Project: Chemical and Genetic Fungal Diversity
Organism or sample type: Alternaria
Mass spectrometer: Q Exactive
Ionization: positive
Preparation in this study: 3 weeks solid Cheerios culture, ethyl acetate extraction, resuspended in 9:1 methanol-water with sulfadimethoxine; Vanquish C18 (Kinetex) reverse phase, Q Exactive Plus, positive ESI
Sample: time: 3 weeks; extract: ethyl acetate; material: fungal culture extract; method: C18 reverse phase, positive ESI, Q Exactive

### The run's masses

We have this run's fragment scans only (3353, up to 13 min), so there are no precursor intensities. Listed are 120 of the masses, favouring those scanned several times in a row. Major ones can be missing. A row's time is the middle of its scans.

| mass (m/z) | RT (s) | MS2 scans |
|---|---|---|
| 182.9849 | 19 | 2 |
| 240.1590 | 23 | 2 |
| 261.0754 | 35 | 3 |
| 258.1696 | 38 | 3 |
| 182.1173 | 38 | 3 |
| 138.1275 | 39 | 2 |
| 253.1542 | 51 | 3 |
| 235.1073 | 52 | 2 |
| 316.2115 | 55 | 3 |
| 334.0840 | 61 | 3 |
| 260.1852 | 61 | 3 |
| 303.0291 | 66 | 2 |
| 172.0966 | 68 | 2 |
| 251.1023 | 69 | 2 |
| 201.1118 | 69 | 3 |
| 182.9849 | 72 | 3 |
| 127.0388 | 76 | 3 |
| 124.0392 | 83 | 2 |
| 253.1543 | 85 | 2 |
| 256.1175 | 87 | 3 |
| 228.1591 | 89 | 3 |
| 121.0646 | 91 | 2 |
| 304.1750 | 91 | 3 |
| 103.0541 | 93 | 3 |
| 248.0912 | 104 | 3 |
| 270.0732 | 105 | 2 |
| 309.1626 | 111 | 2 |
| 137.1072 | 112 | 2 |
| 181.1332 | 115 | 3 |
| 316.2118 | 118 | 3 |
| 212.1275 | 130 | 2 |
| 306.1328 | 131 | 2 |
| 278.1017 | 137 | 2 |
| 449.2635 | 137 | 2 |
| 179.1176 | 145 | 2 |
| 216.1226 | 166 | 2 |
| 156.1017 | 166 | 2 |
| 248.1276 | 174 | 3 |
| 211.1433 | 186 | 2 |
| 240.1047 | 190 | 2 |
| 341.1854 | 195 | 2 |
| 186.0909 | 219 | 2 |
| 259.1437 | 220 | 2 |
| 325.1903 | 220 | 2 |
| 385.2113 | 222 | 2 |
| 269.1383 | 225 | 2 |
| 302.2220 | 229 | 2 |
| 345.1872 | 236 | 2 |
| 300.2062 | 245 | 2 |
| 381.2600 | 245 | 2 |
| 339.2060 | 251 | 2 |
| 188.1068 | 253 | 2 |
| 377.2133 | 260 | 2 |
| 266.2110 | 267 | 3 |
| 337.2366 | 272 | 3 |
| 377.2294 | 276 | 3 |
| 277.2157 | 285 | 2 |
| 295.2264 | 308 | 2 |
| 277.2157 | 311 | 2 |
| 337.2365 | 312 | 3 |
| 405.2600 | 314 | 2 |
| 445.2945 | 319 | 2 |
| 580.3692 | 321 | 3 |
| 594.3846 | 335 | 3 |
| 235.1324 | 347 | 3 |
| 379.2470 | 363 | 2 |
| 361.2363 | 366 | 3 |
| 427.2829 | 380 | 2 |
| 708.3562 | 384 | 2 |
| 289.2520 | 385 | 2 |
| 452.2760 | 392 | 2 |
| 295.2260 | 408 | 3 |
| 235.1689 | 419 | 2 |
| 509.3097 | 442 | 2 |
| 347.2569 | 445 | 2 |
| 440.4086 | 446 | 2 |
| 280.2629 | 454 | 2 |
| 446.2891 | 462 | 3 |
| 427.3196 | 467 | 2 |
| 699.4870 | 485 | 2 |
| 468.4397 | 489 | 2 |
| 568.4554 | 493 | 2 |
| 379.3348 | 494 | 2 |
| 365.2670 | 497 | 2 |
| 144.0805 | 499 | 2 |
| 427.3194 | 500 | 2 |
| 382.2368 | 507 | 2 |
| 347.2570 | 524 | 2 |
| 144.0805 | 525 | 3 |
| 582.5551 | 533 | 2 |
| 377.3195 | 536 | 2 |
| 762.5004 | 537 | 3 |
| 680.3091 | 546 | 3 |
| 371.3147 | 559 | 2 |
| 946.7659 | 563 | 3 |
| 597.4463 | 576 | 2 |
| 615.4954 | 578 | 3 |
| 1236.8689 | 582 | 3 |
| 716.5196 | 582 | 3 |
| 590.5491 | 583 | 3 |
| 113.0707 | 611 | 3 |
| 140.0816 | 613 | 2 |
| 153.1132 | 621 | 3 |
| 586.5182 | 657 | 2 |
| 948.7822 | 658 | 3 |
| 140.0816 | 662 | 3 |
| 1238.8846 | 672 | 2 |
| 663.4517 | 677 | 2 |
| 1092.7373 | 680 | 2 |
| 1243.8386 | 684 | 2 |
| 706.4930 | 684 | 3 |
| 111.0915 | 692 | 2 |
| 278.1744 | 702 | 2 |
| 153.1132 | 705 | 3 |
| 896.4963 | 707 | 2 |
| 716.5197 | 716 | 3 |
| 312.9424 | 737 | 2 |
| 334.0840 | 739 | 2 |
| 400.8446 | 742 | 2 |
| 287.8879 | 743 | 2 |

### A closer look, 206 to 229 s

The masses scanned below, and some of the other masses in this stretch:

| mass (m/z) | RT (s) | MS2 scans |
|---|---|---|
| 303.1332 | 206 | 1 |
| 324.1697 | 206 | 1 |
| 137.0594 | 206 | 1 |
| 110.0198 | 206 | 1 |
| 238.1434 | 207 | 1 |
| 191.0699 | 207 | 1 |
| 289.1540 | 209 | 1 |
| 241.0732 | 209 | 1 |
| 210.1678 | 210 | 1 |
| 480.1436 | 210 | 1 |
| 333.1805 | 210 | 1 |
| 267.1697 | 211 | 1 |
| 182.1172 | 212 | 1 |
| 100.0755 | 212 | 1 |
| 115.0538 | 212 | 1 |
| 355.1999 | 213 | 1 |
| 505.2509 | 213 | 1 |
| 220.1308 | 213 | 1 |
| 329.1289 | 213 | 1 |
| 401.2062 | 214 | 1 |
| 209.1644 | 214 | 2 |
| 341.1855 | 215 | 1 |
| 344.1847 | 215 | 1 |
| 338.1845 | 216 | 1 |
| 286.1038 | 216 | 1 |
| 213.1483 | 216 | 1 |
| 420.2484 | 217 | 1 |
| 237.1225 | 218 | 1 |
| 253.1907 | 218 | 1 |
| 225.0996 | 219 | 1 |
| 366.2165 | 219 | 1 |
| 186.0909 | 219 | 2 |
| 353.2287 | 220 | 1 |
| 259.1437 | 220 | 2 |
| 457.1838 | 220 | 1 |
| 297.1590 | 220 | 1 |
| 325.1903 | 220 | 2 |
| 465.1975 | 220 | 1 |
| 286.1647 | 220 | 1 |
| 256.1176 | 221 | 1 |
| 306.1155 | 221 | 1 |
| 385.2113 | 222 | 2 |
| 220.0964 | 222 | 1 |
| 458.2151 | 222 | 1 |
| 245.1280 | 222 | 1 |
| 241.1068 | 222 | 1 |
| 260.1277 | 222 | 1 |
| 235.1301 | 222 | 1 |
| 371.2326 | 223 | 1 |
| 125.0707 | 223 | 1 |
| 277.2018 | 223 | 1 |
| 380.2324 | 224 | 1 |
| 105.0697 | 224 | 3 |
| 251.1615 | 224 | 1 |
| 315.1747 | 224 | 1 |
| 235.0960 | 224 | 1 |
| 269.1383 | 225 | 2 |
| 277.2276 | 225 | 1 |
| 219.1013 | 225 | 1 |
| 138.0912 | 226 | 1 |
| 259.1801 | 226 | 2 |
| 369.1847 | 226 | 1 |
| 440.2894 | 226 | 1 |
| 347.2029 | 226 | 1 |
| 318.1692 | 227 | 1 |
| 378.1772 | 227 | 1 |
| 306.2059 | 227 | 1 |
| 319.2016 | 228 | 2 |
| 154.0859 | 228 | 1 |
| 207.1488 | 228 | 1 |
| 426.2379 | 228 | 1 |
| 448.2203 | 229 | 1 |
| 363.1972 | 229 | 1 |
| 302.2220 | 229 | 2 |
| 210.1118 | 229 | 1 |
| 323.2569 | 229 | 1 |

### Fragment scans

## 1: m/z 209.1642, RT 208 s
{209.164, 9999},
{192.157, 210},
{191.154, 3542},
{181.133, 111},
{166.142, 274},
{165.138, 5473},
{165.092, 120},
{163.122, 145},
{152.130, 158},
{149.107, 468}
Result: Likely formula C12H20N2O ([M+H]+, ion C12H21N2O+). (p = 0.92).
Peak assignments: 149.107 = C9H13N2+ (C3H8O lost); 165.138 = C10H17N2+ (C2H4O lost); 191.154 = C12H19N2+ (H2O lost); 209.164 = C12H21N2O+ (precursor)

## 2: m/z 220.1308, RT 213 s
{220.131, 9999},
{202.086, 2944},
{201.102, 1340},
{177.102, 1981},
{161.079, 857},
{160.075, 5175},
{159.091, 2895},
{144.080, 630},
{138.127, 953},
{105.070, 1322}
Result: Best ion formula, uncertain: C11H19NNaO2+. May be an in-source fragment. Much of the strong signal is not assigned to this ion.

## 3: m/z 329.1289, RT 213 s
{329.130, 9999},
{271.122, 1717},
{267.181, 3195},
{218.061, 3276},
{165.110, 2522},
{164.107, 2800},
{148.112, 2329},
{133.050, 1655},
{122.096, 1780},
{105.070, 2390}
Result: By mass alone: 164.107 C10H14NO+, 148.112 C10H14N+, 122.096 C8H12N+, 105.070 C8H9+. Formula: undetermined. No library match.

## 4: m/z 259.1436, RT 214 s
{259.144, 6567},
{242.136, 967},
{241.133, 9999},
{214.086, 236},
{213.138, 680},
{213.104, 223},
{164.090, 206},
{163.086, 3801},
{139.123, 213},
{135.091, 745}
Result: Likely formula C15H18N2O2 ([M+H]+, ion C15H19N2O2+). (p = 0.90).
Peak assignments: 135.091 = C8H11N2+; 163.086 = C9H11N2O+ (C6H8O lost); 213.138 = C14H17N2+ (CH2O2 lost); 241.133 = C15H17N2O+ (H2O lost); 259.144 = C15H19N2O2+ (precursor)

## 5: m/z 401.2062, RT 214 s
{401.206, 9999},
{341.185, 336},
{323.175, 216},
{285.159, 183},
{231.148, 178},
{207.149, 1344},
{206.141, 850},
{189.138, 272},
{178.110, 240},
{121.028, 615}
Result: Likely formula C22H28N2O5 ([M+H]+, ion C22H29N2O5+). (p = 0.92).
Peak assignments: 121.028 = C7H5O2+; 178.110 = C10H14N2O+•; 189.138 = C12H17N2+; 206.141 = C12H18N2O+•; 207.149 = C12H19N2O+; 231.148 = C14H19N2O+; 285.159 = C17H21N2O2+; 323.175 = C20H23N2O2+ (C2H6O3 lost); 341.185 = C20H25N2O3+ (C2H4O2 lost); 401.206 = C22H29N2O5+ (precursor)

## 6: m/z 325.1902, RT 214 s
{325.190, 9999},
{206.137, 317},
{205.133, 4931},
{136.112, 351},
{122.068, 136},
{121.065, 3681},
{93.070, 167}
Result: Ion formula C20H25N2O2+; adduct and structure open. (p = 1.00).
Peak assignments: 121.065 = C8H9O+; 136.112 = C9H14N+; 205.133 = C12H17N2O+; 325.190 = C20H25N2O2+ (precursor)

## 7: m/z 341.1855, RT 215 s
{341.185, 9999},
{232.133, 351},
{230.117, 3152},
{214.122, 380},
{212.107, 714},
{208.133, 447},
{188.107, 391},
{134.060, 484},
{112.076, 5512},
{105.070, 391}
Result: Best ion formula, uncertain: C20H25N2O3+. (p = 0.67).
Peak assignments: 105.070 = C8H9+; 112.076 = C6H10NO+; 134.060 = C8H8NO+; 188.107 = C12H14NO+; 208.133 = C12H18NO2+; 212.107 = C14H14NO+; 214.122 = C14H16NO+; 230.117 = C14H16NO2+; 232.133 = C14H18NO2+; 341.185 = C20H25N2O3+ (precursor)

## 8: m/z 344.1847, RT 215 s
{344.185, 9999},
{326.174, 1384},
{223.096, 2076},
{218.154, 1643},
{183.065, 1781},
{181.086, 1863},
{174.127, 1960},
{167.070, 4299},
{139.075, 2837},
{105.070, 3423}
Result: Ion formula C20H26NO4+; adduct and structure open. (p = 1.00).
Peak assignments: 105.070 = C8H9+; 139.075 = C8H11O2+; 167.070 = C9H11O3+; 174.127 = C12H16N+; 181.086 = C10H13O3+; 183.065 = C9H11O4+; 218.154 = C14H20NO+; 223.096 = C12H15O4+; 326.174 = C20H24NO3+ (H2O lost); 344.185 = C20H26NO4+ (precursor)

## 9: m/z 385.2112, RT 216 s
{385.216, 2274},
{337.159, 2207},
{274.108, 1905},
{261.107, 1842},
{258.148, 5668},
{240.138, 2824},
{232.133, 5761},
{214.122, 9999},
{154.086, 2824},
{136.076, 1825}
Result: Ion formula C22H29N2O4+; adduct and structure open. (p = 0.99).
Peak assignments: 136.076 = C8H10NO+; 154.086 = C8H12NO2+; 214.122 = C14H16NO+; 232.133 = C14H18NO2+; 240.138 = C16H18NO+; 258.148 = C16H20NO2+; 385.216 = C22H29N2O4+ (precursor)

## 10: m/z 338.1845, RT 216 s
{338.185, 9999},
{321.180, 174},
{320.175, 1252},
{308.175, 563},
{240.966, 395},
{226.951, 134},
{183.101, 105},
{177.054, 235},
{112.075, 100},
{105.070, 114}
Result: Neutral losses: H2O to 320.175, CH2O to 308.175. By mass alone: 112.075 C6H10NO+, 105.070 C8H9+. Formula: undetermined. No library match.

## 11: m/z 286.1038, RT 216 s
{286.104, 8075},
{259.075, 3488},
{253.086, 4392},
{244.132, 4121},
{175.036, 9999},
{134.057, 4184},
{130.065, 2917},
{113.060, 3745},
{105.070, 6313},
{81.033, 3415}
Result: Best ion formula, uncertain: C14H17NNaO4+. This ion alone may not settle the call. (p = 0.78).
Peak assignments: 81.033 = C5H5O+; 105.070 = C8H9+; 113.060 = C6H9O2+; 130.065 = C9H8N+; 134.057 = C6H9NNaO+; 175.036 = C8H8NaO3+; 286.104 = C14H17NNaO4+ (precursor)

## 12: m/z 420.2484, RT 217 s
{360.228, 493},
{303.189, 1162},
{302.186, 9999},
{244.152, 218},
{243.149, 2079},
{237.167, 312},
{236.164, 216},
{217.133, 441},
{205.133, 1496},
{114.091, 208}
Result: Candidate ion formulas, none certain: C22H34N3O5+, score 0.54. Top candidate: [M+H]+ of C22H33N3O5. Assuming C22H34N3O5+: fragments: 360.228 C20H30N3O3+, 302.186 C17H24N3O2+, 243.149 C15H19N2O+, 217.133 C13H17N2O+, 205.133 C12H17N2O+. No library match.

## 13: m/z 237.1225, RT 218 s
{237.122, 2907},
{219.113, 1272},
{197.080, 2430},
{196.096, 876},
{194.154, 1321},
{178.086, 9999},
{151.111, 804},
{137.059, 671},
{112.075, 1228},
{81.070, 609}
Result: [M+H]+ of C12H16N2O3; best candidate, uncertain: N1-Acetyl-5-methoxykynuramine, COc1ccc(N)c(C(=O)CCNC(C)=O)c1. (p = 0.68).
Peak assignments: 81.070 = C6H9+; 112.075 = C6H10NO+; 137.059 = C8H9O2+; 151.111 = C10H15O+ (C2H2N2O2 lost); 178.086 = C10H12NO2+ (C2H5NO lost); 196.096 = C10H14NO3+ (C2H3N lost); 219.113 = C12H15N2O2+ (H2O lost); 237.122 = C12H17N2O3+ (precursor)
Candidates for C12H16N2O3 [M+H]+, with the chance of each: N1-Acetyl-5-methoxykynuramine, COc1ccc(N)c(C(=O)CCNC(C)=O)c1: 68%; something else: 32%

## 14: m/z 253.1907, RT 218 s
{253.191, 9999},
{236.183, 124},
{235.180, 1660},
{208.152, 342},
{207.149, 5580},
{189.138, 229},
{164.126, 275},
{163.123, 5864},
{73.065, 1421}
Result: Likely formula C14H24N2O2 ([M+H]+, ion C14H25N2O2+). (p = 0.86).
Peak assignments: 73.065 = C4H9O+; 163.123 = C10H15N2+ (C4H10O2 lost); 207.149 = C12H19N2O+ (C2H6O lost); 235.180 = C14H23N2O+ (H2O lost); 253.191 = C14H25N2O2+ (precursor)

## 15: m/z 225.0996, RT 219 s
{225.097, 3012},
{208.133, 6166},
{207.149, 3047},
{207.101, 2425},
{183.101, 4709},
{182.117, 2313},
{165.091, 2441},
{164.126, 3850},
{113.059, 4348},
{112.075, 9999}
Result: Ion formula C12H14N2NaO+; adduct and structure open. This ion alone may not settle the call.

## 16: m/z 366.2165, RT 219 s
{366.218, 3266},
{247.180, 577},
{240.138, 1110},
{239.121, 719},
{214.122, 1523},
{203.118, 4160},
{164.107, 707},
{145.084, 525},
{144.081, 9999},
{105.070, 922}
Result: Best formula C22H27N3O2 as [M+H]+; not identified further.
Peak assignments: 105.070 = C8H9+; 144.081 = C10H10N+; 164.107 = C10H14NO+; 203.118 = C12H15N2O+; 214.122 = C14H16NO+; 240.138 = C16H18NO+; 247.180 = C15H23N2O+; 366.218 = C22H28N3O2+ (precursor)

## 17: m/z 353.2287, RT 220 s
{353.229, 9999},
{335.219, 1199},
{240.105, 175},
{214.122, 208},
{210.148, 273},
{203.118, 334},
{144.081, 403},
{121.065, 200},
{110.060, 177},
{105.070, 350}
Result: By mass alone: 144.081 C10H10N+, 121.065 C8H9O+, 110.060 C6H8NO+, 105.070 C8H9+. Formula: undetermined. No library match.

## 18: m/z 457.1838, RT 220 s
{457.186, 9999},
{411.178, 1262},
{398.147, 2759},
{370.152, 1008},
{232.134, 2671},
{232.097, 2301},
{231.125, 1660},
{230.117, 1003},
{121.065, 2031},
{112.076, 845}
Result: Neutral losses: CH2O2 to 411.178. By mass alone: 121.065 C8H9O+, 112.076 C6H10NO+. Candidate ion formulas, none certain: C20H30ClN4O6+, score 0.08. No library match.

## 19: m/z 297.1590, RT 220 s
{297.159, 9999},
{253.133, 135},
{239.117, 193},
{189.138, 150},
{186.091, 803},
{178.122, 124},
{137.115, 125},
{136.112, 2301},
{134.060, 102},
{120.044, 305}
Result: Ion formula C18H21N2O2+; adduct and structure open. (p = 1.00).
Peak assignments: 120.044 = C7H6NO+; 134.060 = C8H8NO+; 136.112 = C9H14N+; 178.122 = C11H16NO+; 186.091 = C12H12NO+; 189.138 = C12H17N2+; 239.117 = C15H15N2O+ (C3H6O lost); 253.133 = C16H17N2O+ (C2H4O lost); 297.159 = C18H21N2O2+ (precursor)

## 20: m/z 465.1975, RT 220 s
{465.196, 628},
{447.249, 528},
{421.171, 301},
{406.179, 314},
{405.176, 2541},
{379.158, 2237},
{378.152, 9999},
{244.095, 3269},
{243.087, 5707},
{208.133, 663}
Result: Neutral losses: C2H4O2 to 405.176. Candidate ion formulas, none certain: C22H33N4O3S2+, score 0.12. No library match.

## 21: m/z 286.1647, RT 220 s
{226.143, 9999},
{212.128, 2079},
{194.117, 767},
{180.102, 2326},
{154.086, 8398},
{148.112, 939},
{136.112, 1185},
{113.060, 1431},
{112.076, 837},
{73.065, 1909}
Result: Likely formula C14H23NO5 ([M+H]+, ion C14H24NO5+). (p = 0.76).
Peak assignments: 73.065 = C4H9O+; 112.076 = C6H10NO+; 113.060 = C6H9O2+; 136.112 = C9H14N+; 148.112 = C10H14N+; 154.086 = C8H12NO2+; 180.102 = C10H14NO2+; 194.117 = C11H16NO2+ (C3H8O3 lost); 212.128 = C11H18NO3+ (C3H6O2 lost); 226.143 = C12H20NO3+ (C2H4O2 lost)

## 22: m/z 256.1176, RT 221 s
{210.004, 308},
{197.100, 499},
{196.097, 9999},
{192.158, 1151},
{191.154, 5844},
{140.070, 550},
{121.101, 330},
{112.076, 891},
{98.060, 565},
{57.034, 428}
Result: Ion formula C12H18NO5+; adduct and structure open. This scan alone may not settle the call. (p = 0.90).
Peak assignments: 57.034 = C3H5O+; 196.097 = C10H14NO3+ (C2H4O2 lost)

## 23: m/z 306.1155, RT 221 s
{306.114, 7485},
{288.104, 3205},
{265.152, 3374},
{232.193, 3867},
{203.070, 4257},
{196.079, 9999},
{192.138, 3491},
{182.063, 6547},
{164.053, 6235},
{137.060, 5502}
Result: Likely formula C16H19NO3S ([M+H]+, ion C16H20NO3S+). (p = 0.78).
Peak assignments: 137.060 = C8H9O2+; 164.053 = C9H10NS+; 182.063 = C9H12NOS+; 192.138 = C12H18NO+; 196.079 = C10H14NOS+; 203.070 = C12H11O3+; 288.104 = C16H18NO2S+ (H2O lost); 306.114 = C16H20NO3S+ (precursor)

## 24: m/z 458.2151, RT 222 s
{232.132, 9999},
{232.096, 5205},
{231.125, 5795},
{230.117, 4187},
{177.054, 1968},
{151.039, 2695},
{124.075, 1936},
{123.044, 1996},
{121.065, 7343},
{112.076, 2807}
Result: By mass alone: 124.075 C7H10NO+, 123.044 C7H7O2+, 121.065 C8H9O+, 112.076 C6H10NO+. Candidate ion formulas, none certain: C25H32NO7+, score 0.16. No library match.

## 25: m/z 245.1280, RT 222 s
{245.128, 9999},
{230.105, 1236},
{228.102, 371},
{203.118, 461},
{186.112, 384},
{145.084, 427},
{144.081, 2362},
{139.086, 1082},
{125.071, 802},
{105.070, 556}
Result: Ion formula C14H17N2O2+; adduct and structure open. This scan alone may not settle the call. (p = 0.93).
Peak assignments: 105.070 = C8H9+; 125.071 = C6H9N2O+; 139.086 = C7H11N2O+; 144.081 = C10H10N+; 203.118 = C12H15N2O+ (C2H2O lost); 228.102 = C14H14NO2+ (NH3 lost); 230.105 = C13H14N2O2+•; 245.128 = C14H17N2O2+ (precursor)

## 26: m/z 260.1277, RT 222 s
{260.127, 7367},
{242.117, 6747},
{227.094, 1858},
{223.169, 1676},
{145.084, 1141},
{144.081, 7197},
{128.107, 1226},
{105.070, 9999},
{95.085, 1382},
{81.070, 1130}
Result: Ion formula C15H18NO3+; adduct and structure open. (p = 1.00).
Peak assignments: 81.070 = C6H9+; 95.085 = C7H11+; 105.070 = C8H9+; 128.107 = C7H14NO+; 144.081 = C10H10N+; 227.094 = C14H13NO2+•; 242.117 = C15H16NO2+ (H2O lost); 260.127 = C15H18NO3+ (precursor)

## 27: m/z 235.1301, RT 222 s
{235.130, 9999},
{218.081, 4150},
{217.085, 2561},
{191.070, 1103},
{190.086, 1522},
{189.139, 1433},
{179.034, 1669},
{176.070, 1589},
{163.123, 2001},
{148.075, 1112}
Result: Ion formula C12H20NaO3+; adduct and structure open. This ion alone may not settle the call.

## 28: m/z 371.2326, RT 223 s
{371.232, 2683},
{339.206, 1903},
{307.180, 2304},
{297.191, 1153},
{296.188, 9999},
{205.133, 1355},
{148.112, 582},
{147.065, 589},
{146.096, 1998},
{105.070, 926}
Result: Neutral losses: CH4O to 339.206. By mass alone: 148.112 C10H14N+, 147.065 C6H11O4+, 146.096 C10H12N+, 105.070 C8H9+. Candidate ion formulas, none certain: C22H31N2O3+, score 0.45. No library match.

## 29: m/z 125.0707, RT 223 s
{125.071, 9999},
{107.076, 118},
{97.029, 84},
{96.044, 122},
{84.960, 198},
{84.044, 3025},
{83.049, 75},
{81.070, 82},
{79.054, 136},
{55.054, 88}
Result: Ion formula C6H9N2O+; adduct and structure open. (p = 0.99). Class: Diazines.
Peak assignments: 84.044 = C4H6NO+ (C2H3N lost); 96.044 = C5H6NO+ (CH3N lost); 125.071 = C6H9N2O+ (precursor)

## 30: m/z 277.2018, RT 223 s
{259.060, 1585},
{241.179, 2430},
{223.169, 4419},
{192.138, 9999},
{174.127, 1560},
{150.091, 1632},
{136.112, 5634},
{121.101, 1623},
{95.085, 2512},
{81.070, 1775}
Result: By mass alone: 174.127 C12H16N+, 150.091 C9H12NO+, 136.112 C9H14N+. Formula: undetermined. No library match.

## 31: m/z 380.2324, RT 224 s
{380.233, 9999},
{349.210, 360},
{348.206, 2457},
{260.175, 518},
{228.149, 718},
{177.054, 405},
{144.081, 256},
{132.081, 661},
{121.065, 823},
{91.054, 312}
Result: Best ion formula, uncertain: C23H30N3O2+. (p = 0.61).
Peak assignments: 91.054 = C7H7+; 121.065 = C8H9O+; 132.081 = C9H10N+; 144.081 = C10H10N+; 228.149 = C14H18N3+; 260.175 = C15H22N3O+; 348.206 = C22H26N3O+ (CH4O lost); 380.233 = C23H30N3O2+ (precursor)

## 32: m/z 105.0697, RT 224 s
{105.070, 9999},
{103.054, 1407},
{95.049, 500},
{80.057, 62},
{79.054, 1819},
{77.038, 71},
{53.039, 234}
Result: Ion formula C8H9+; adduct and structure open. (p = 1.00).
Peak assignments: 53.039 = C4H5+ (C4H4 lost); 79.054 = C6H7+ (C2H2 lost); 105.070 = C8H9+ (precursor)

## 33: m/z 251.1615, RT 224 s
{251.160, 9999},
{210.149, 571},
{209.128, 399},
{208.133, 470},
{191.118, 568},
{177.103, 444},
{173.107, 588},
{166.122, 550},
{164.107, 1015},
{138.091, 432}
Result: Formula: undetermined. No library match.

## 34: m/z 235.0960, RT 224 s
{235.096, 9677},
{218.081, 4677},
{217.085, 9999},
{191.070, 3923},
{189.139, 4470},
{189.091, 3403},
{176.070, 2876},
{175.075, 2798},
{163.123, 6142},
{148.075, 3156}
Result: Ion formula C13H15O4+; adduct and structure open.

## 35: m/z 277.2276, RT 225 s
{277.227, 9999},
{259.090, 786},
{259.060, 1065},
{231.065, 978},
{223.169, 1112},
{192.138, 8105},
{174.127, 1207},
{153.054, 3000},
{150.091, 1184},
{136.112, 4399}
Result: By mass alone: 174.127 C12H16N+, 150.091 C9H12NO+, 136.112 C9H14N+. Formula: undetermined. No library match.

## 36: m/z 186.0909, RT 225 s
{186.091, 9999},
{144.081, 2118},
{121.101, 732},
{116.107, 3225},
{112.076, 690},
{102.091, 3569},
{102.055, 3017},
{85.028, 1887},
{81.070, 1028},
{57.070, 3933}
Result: Ion formula C12H12NO+; adduct and structure open.

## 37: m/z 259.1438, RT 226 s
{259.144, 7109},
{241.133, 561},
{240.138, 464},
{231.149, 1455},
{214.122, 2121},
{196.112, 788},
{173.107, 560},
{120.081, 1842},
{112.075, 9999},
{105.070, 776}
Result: Ion formula C15H19N2O2+; adduct and structure open. (p = 1.00).
Peak assignments: 105.070 = C8H9+; 112.075 = C6H10NO+; 120.081 = C8H10N+; 173.107 = C11H13N2+ (C4H6O2 lost); 196.112 = C14H14N+ (CH5NO2 lost); 214.122 = C14H16NO+ (CH3NO lost); 231.149 = C14H19N2O+ (CO lost); 241.133 = C15H17N2O+ (H2O lost); 259.144 = C15H19N2O2+ (precursor)

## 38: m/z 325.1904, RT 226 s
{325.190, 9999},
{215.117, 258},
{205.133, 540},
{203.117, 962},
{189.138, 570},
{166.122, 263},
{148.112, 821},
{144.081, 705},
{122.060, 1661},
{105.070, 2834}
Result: Ion formula C20H25N2O2+; adduct and structure open. (p = 1.00).
Peak assignments: 105.070 = C8H9+; 122.060 = C7H8NO+; 144.081 = C10H10N+; 148.112 = C10H14N+; 166.122 = C10H16NO+; 189.138 = C12H17N2+; 203.117 = C12H15N2O+; 205.133 = C12H17N2O+; 215.117 = C13H15N2O+; 325.190 = C20H25N2O2+ (precursor)

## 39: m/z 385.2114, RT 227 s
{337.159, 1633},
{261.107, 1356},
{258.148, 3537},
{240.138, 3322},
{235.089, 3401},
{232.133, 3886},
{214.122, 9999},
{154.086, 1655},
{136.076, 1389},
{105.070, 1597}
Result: Ion formula C22H29N2O4+; adduct and structure open. (p = 0.99).
Peak assignments: 105.070 = C8H9+; 136.076 = C8H10NO+; 154.086 = C8H12NO2+; 214.122 = C14H16NO+; 232.133 = C14H18NO2+; 240.138 = C16H18NO+; 258.148 = C16H20NO2+

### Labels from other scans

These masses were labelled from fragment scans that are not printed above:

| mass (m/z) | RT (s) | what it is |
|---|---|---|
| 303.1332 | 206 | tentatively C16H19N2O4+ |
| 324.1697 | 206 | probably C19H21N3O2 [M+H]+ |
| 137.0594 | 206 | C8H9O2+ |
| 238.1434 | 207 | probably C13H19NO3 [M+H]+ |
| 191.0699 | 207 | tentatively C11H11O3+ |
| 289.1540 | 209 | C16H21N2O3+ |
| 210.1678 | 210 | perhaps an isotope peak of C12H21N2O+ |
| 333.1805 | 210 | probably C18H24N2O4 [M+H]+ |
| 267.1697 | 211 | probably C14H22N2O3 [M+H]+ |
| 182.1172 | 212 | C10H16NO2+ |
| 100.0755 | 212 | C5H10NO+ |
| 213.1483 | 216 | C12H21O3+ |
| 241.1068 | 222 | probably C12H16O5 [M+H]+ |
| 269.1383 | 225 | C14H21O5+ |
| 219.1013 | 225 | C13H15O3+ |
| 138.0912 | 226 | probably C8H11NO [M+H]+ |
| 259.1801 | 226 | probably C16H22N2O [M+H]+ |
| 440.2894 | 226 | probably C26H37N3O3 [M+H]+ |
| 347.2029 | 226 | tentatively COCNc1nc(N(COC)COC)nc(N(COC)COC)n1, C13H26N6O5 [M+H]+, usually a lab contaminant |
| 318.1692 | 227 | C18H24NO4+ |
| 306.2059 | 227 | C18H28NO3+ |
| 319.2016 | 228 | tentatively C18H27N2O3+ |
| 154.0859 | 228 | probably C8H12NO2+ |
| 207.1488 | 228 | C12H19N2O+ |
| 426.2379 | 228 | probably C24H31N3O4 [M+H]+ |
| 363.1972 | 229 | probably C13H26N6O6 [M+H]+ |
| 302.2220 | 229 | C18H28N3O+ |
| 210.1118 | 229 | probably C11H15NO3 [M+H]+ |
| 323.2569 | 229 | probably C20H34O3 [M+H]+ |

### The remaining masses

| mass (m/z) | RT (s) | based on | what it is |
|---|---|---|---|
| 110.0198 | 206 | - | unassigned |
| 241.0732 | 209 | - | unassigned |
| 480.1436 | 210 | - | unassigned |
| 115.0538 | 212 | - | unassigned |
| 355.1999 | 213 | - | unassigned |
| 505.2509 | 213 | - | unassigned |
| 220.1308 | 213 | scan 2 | tentatively C11H19NNaO2+ (the spectrum may be mixed) |
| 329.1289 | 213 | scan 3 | unassigned |
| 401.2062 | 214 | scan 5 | probably C22H28N2O5 [M+H]+ |
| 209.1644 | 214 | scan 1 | probably C12H20N2O [M+H]+ |
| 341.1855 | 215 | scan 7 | tentatively C20H25N2O3+ |
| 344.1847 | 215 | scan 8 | C20H26NO4+ |
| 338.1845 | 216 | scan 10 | unassigned |
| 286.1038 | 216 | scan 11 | tentatively C14H17NNaO4+ |
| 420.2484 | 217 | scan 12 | unassigned |
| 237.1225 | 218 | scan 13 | tentatively N1-Acetyl-5-methoxykynuramine, C12H16N2O3 [M+H]+ |
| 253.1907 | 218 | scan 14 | probably C14H24N2O2 [M+H]+ |
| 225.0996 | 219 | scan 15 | probably C12H14N2NaO+ |
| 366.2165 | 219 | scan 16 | probably C22H27N3O2 [M+H]+ |
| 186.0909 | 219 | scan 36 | probably C12H12NO+ |
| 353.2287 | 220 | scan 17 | unassigned |
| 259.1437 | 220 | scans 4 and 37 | probably C15H18N2O2 [M+H]+ |
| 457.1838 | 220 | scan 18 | unassigned |
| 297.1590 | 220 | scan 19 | C18H21N2O2+ |
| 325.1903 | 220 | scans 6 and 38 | C20H25N2O2+ |
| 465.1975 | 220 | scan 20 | unassigned |
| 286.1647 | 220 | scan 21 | probably C14H23NO5 [M+H]+ |
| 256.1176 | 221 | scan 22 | probably C12H18NO5+ |
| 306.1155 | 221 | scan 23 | probably C16H19NO3S [M+H]+ |
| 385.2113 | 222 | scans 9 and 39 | C22H29N2O4+ |
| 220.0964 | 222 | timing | probably [M+H-NH3]+ of the molecule that gives 237.1225 (tentatively N1-Acetyl-5-methoxykynuramine) |
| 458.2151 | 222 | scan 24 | unassigned |
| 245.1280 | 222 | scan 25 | probably C14H17N2O2+ |
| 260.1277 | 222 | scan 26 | C15H18NO3+ |
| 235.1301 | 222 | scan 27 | probably C12H20NaO3+ |
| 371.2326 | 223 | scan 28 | unassigned |
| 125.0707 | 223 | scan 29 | C6H9N2O+ |
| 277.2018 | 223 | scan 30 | unassigned |
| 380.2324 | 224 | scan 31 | tentatively C23H30N3O2+ |
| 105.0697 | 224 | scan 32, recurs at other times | C8H9+ (perhaps background, or a peak's tail) |
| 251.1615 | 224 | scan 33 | unassigned |
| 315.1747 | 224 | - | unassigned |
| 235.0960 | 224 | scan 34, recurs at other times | probably C13H15O4+ (perhaps background, or a peak's tail) |
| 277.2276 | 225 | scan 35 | unassigned |
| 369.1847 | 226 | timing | probably [M+Na]+ of the molecule that gives 347.2029 (tentatively COCNc1nc(N(COC)COC)nc(N(COC)COC)n1), usually a lab contaminant |
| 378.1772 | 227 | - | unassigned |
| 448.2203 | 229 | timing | probably [M+Na]+ of the molecule that gives 426.2379 (C24H31N3O4) |

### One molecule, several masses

- At 218 s, 2 masses probably come from one molecule, tentatively N1-Acetyl-5-methoxykynuramine (C12H16N2O3): 237.1225 [M+H]+ and 220.0964 [M+H-NH3]+.
- At 226 s, 2 masses probably come from one molecule, tentatively COCNc1nc(N(COC)COC)nc(N(COC)COC)n1 (C13H26N6O5), usually a lab contaminant: 347.2029 [M+H]+ and 369.1847 [M+Na]+.
- At 228 s, 2 masses probably come from one molecule, C24H31N3O4: 426.2379 [M+H]+ and 448.2203 [M+Na]+.